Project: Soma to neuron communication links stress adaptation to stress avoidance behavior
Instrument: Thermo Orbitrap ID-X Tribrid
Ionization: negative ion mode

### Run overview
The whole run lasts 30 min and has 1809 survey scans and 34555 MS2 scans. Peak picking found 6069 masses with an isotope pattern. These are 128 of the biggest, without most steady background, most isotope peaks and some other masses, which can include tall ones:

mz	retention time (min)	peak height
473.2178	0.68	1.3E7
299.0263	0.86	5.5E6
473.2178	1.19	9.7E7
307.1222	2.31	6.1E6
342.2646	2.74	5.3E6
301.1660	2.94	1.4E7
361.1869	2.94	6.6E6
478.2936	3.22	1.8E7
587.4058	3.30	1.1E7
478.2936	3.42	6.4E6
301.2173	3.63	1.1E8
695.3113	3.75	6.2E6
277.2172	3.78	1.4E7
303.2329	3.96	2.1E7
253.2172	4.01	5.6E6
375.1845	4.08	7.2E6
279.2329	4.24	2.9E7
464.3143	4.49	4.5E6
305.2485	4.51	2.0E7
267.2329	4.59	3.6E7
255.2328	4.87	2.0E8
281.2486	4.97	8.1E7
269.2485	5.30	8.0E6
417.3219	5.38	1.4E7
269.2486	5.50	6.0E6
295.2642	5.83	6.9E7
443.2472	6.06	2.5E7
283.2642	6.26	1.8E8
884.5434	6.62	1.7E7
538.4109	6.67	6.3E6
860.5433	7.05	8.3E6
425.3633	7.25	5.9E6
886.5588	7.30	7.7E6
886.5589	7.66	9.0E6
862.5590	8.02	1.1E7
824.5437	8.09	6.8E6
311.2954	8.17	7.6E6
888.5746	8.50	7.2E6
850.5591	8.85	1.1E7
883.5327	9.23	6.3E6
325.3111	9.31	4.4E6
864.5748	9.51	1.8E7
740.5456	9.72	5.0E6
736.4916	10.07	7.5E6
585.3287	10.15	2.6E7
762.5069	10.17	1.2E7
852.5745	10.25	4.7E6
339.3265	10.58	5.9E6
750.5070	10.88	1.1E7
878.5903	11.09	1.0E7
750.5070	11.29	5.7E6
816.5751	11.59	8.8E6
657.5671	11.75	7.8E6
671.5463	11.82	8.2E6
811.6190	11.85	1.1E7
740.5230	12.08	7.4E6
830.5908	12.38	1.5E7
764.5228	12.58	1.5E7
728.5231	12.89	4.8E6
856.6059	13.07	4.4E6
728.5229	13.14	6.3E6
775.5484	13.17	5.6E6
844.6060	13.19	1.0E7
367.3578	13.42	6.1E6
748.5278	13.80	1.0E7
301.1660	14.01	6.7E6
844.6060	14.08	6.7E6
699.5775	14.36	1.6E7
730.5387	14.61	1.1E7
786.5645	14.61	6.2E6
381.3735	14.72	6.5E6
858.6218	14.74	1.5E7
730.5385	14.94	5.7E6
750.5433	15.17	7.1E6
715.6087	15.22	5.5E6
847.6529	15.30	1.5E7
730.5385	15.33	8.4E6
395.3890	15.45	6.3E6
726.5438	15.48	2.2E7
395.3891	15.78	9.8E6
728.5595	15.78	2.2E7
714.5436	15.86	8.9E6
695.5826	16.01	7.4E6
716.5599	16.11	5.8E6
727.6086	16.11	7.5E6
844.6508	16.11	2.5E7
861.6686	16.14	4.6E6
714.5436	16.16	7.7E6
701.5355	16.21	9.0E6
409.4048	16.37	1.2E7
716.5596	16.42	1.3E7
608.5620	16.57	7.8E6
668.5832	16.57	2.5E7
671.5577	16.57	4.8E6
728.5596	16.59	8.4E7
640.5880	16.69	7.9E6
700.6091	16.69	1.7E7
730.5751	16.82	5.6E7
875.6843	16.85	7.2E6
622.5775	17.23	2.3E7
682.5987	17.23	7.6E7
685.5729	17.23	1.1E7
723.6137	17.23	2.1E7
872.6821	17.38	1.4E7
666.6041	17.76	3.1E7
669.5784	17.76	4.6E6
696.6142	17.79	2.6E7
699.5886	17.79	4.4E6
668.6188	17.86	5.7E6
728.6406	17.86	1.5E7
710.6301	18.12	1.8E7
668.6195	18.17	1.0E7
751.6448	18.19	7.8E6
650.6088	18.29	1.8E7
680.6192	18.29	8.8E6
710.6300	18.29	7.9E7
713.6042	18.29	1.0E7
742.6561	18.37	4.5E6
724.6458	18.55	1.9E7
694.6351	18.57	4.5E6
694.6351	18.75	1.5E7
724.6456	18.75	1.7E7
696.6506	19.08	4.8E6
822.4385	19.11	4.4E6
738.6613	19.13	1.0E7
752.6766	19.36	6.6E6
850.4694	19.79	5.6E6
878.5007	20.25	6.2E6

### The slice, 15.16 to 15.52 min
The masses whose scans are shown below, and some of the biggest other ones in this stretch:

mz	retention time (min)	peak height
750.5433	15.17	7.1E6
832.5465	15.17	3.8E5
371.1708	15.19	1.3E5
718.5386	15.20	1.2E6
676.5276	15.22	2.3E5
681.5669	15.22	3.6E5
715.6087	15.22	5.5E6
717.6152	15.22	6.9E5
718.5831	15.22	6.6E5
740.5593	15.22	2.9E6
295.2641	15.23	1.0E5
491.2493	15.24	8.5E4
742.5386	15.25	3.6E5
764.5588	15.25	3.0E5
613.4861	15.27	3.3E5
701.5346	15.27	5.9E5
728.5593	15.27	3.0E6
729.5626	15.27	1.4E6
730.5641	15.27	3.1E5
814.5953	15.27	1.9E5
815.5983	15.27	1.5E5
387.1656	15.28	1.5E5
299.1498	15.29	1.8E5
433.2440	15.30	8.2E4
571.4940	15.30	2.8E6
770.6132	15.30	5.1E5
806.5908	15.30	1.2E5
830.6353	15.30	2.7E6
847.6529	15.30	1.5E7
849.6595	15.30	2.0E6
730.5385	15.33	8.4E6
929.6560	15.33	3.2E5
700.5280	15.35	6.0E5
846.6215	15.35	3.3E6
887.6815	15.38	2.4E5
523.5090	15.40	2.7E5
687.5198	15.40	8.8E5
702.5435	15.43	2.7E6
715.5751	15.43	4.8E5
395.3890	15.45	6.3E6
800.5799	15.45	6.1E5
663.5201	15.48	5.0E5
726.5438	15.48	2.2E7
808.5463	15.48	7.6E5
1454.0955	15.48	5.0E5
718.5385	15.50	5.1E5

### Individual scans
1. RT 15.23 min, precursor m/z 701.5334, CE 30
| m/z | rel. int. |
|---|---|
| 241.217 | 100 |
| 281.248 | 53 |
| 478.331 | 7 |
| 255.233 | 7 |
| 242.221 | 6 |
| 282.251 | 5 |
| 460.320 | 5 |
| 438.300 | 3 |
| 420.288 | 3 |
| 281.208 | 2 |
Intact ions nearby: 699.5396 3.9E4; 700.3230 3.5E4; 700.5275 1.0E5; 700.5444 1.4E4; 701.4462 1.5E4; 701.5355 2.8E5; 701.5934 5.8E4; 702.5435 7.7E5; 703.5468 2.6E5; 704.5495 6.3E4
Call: A weak lead: PE O-34:2, C39H76NO7P, [M-H]-. The selected precursor is its M+1 isotope peak. Estimated probability 0.62.

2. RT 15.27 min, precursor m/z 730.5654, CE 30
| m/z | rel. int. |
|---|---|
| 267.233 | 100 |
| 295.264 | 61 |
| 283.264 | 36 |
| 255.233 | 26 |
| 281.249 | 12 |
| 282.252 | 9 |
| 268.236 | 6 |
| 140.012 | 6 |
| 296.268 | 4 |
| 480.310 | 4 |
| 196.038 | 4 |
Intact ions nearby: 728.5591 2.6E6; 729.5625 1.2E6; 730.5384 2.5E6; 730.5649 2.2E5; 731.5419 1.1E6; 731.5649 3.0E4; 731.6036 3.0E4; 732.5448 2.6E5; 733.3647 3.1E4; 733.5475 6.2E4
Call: A weak lead: PE O-36:2, C41H80NO7P, [M-H]-. The selected precursor is its M+2 isotope peak. Estimated probability 0.63. The spectrum may be mixed.

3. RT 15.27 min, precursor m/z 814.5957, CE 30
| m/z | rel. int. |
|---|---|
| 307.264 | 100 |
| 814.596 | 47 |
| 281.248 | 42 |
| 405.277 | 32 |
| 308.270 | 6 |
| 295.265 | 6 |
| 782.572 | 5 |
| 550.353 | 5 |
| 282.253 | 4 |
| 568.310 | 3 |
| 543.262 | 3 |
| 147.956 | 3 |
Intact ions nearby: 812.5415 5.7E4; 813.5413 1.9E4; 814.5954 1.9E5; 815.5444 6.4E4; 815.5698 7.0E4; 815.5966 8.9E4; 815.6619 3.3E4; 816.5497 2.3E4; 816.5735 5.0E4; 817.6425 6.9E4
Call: Ion C45H85NO9P-, likely [M-H]- of C45H86NO9P; structure open. Estimated probability 0.79. Class: Glycerophospholipids.
Peak formulas, by exact mass:
- 281.248: C18H33O2-
- 295.265: C19H35O2-
- 307.264: C20H35O2-
- 405.277: C21H42O5P-
- 782.572: C44H81NO8P-
- 814.596: C45H85NO9P- precursor

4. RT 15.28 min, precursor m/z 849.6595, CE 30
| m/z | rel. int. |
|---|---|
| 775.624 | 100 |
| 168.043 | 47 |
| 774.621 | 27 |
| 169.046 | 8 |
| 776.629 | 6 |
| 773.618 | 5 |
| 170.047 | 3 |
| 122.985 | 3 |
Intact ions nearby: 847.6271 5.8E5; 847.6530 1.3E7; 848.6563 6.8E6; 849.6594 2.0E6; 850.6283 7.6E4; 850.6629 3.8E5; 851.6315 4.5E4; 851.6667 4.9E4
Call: Tentative composition C46H92N2O9P-. The selected precursor is its M+2 isotope peak.

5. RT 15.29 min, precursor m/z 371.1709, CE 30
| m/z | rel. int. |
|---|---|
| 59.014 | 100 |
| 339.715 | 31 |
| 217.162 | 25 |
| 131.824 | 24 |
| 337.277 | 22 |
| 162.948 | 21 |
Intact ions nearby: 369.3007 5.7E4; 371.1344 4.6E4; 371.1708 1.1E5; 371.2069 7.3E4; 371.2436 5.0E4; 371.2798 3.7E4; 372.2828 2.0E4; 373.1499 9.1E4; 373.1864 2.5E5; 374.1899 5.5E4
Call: Composition C18H27O8-; not identified further. A better scan would help confirm this. The spectrum may be mixed.

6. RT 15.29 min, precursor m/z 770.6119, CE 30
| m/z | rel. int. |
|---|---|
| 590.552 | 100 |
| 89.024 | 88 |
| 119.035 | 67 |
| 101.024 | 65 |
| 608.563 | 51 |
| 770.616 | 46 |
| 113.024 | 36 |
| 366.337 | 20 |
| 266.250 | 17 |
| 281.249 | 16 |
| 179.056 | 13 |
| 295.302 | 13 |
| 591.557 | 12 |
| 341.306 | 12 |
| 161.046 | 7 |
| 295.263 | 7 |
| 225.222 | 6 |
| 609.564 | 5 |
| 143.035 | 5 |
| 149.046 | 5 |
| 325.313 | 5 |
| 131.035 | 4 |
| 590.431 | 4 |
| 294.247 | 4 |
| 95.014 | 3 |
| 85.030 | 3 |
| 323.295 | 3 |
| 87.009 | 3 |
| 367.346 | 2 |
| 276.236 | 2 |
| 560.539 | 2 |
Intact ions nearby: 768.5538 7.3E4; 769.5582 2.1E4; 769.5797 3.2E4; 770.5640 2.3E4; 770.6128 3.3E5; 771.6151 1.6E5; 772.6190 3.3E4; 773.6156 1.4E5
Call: Ion C44H84NO9-, likely [M-H]- of C44H85NO9; structure open. Estimated probability 0.89.
Peak formulas, by exact mass:
- 89.024: C3H5O3-
- 101.024: C4H5O3-
- 113.024: C5H5O3-
- 119.035: C4H7O4-
- 143.035: C6H7O4-
- 149.046: C5H9O5-
- 161.046: C6H9O5-
- 179.056: C6H11O6-
- 225.222: C15H29O-
- 266.250: C17H32NO-
- 281.249: C18H33O2-
- 341.306: C21H41O3-
- 366.337: C23H44NO2-
- 590.552: C38H72NO3-
- 608.563: C38H74NO4-
- 770.616: C44H84NO9- precursor

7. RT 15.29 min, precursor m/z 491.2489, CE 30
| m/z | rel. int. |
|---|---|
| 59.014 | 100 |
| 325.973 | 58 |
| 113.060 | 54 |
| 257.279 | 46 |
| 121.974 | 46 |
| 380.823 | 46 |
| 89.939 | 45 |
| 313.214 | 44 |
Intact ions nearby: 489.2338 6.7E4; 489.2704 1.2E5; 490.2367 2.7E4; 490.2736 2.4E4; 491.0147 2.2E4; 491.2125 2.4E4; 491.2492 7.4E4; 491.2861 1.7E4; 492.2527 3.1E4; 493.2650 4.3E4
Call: Tentative composition C23H39O11-. Another ion of the same compound would help confirm this. Some main peaks are unassigned, so the spectrum may be mixed.

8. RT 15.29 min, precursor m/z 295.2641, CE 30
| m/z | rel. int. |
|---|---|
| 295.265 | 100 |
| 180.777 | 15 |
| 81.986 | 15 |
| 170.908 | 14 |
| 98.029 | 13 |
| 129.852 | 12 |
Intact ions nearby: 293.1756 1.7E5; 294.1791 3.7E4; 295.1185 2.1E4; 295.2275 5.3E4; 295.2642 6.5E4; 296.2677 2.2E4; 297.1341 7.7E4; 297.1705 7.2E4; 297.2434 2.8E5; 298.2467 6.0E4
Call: Tentative composition C19H35O2-. May be an in-source fragment. The spectrum may be mixed.

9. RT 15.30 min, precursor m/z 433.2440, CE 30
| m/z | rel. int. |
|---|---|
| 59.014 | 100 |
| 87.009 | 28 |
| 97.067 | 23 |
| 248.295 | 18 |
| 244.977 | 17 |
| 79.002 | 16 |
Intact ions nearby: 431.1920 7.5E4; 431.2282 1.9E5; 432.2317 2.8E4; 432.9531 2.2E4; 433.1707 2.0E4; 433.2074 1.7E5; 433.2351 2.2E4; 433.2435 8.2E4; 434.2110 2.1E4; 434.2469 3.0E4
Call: Tentative composition C21H37O9-. Estimated probability 0.65. The spectrum may be mixed.
Peak formulas, by exact mass:
- 59.014: C2H3O2-
- 87.009: C3H3O3-
- 97.067: C6H9O-

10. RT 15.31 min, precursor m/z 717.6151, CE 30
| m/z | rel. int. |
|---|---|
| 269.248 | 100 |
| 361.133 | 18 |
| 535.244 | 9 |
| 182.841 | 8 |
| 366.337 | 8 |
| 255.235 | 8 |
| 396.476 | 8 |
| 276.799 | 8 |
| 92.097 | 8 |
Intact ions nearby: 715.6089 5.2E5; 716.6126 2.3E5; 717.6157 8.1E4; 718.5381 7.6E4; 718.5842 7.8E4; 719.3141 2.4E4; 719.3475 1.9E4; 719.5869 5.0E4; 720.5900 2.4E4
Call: Tentative composition C42H83O8-. The selected precursor is its M+2 isotope peak. Estimated probability 0.65.

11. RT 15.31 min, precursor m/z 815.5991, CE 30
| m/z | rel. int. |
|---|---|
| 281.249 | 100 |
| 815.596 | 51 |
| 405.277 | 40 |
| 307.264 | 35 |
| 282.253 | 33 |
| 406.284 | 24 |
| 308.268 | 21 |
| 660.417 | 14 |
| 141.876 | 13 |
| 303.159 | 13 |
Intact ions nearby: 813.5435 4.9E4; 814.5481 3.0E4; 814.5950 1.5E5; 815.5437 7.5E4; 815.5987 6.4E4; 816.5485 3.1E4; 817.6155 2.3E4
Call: Likely the lipid PS O-39:2 (C45H86NO9P, [M-H]-). The selected precursor is its M+1 isotope peak. Estimated probability 0.73. The spectrum may be mixed.

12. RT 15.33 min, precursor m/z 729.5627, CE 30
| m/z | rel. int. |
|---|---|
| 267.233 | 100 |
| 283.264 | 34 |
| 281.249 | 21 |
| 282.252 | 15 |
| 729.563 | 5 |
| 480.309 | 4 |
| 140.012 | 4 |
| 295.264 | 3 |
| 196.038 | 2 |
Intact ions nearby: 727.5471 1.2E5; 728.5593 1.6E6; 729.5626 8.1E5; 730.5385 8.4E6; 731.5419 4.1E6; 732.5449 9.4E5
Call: Likely the lipid PE O-36:2 (C41H80NO7P, [M-H]-). The selected precursor is its M+1 isotope peak. Estimated probability 0.90.

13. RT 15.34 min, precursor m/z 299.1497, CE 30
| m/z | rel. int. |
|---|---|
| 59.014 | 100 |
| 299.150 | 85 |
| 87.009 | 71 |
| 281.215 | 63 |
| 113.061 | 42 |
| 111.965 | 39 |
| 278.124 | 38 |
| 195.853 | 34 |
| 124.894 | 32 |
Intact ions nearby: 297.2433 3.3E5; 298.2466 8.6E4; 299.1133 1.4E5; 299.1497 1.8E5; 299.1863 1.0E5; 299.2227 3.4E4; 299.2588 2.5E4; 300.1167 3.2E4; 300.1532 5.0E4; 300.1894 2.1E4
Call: Tentative composition C15H23O6-. A better scan would help confirm this. Estimated probability 0.90. The spectrum may be mixed.
Peak formulas, by exact mass:
- 59.014: C2H3O2-
- 87.009: C3H3O3-
- 113.061: C6H9O2-
- 299.150: C15H23O6- precursor

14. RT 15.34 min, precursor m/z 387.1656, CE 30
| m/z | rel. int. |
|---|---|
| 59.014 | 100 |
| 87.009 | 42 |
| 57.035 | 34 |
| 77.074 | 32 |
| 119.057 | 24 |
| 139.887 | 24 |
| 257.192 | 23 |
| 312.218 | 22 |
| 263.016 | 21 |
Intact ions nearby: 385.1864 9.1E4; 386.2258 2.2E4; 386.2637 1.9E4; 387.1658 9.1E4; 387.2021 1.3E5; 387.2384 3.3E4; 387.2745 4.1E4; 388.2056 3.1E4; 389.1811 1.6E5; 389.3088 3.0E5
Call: Tentative composition C18H27O9-. A better scan would help confirm this. Estimated probability 0.85. The spectrum may be mixed.
Peak formulas, by exact mass:
- 57.035: C3H5O-
- 59.014: C2H3O2-
- 87.009: C3H3O3-

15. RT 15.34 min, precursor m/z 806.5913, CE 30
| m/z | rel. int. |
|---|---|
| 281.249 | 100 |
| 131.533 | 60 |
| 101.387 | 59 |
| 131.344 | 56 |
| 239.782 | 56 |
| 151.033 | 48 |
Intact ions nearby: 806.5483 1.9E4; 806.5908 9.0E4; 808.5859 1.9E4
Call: Tentative composition C44H85ClNO9-. Another ion of the same compound would help confirm this. Some main peaks are unassigned, so the spectrum may be mixed.

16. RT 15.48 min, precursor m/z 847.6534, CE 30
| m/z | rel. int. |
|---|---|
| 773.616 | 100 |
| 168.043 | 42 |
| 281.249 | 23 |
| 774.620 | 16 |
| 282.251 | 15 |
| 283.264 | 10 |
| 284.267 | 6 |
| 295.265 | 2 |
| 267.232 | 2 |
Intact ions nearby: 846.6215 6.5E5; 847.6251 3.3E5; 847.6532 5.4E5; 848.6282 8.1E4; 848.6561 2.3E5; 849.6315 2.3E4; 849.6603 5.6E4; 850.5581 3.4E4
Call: Likely the lipid SM 39:1;O3 (C44H89N2O7P, [M+CH3COO]-). Estimated probability 0.89.
Peak formulas, by exact mass:
- 168.043: C4H11NO4P-
- 281.249: C18H33O2-
- 283.264: C18H35O2-
- 773.616: C43H86N2O7P-

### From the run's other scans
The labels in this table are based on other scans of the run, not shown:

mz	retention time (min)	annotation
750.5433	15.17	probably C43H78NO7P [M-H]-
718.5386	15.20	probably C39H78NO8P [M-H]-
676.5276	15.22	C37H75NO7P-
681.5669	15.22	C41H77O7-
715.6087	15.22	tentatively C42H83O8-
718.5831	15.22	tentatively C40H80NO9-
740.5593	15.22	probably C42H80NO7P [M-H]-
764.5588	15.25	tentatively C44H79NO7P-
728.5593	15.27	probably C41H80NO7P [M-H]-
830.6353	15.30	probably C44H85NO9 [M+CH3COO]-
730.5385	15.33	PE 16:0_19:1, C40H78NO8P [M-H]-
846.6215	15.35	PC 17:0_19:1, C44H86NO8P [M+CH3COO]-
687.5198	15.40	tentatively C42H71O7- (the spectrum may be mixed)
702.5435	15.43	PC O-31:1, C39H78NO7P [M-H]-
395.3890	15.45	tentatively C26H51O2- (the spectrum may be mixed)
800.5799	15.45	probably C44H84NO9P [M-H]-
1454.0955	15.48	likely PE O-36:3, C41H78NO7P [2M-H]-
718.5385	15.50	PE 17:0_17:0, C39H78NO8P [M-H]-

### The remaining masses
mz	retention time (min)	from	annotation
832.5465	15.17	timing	probably [M-H+CH3COONa]- of the molecule that gives 750.5433 (C43H78NO7P)
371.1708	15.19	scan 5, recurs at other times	probably C18H27O8- (the spectrum may be mixed) (perhaps background, or a peak's tail)
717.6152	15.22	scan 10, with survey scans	probably an isotope peak of 715.6087
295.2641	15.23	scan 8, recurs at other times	tentatively C19H35O2- (the spectrum may be mixed) (perhaps background, or a peak's tail)
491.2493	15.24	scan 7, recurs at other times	tentatively C23H39O11- (the spectrum may be mixed) (perhaps background, or a peak's tail)
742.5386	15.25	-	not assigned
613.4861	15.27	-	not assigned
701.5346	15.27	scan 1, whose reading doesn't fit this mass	not assigned
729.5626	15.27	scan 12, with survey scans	probably an isotope peak of 728.5593
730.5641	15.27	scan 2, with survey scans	probably an isotope peak of 728.5593
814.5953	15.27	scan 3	probably C45H86NO9P [M-H]-
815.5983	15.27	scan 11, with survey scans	probably an isotope peak of 814.5953
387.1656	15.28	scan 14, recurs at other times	tentatively C18H27O9- (the spectrum may be mixed) (perhaps background, or a peak's tail)
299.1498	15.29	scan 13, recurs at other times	tentatively C15H23O6- (the spectrum may be mixed) (perhaps background, or a peak's tail)
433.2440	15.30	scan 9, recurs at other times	tentatively C21H37O9- (the spectrum may be mixed) (perhaps background, or a peak's tail)
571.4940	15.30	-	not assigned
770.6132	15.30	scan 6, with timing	probably [M-H]- of the molecule that gives 830.6353 (C44H85NO9)
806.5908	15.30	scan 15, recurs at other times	tentatively C44H85ClNO9- (the spectrum may be mixed) (perhaps background, or a peak's tail)
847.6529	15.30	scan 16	likely SM 39:1;O3, C44H89N2O7P [M+CH3COO]-
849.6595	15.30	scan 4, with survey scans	probably an isotope peak of 847.6529
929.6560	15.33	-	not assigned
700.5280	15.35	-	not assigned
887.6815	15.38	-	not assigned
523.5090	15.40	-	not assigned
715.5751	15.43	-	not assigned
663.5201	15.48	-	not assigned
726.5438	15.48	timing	probably [M-H]- of the molecule that gives 1454.0955 (likely PE O-36:3)
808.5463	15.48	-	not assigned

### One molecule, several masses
- At 15.17 min, 2 masses probably come from one molecule, C43H78NO7P: 750.5433 [M-H]- and 832.5465 [M-H+CH3COONa]-.
- At 15.30 min, 2 masses probably come from one molecule, C44H85NO9: 830.6353 [M+CH3COO]- and 770.6132 [M-H]-.
- At 15.48 min, 2 masses probably come from one molecule, likely PE O-36:3 (C41H78NO7P): 1454.0955 [2M-H]- and 726.5438 [M-H]-.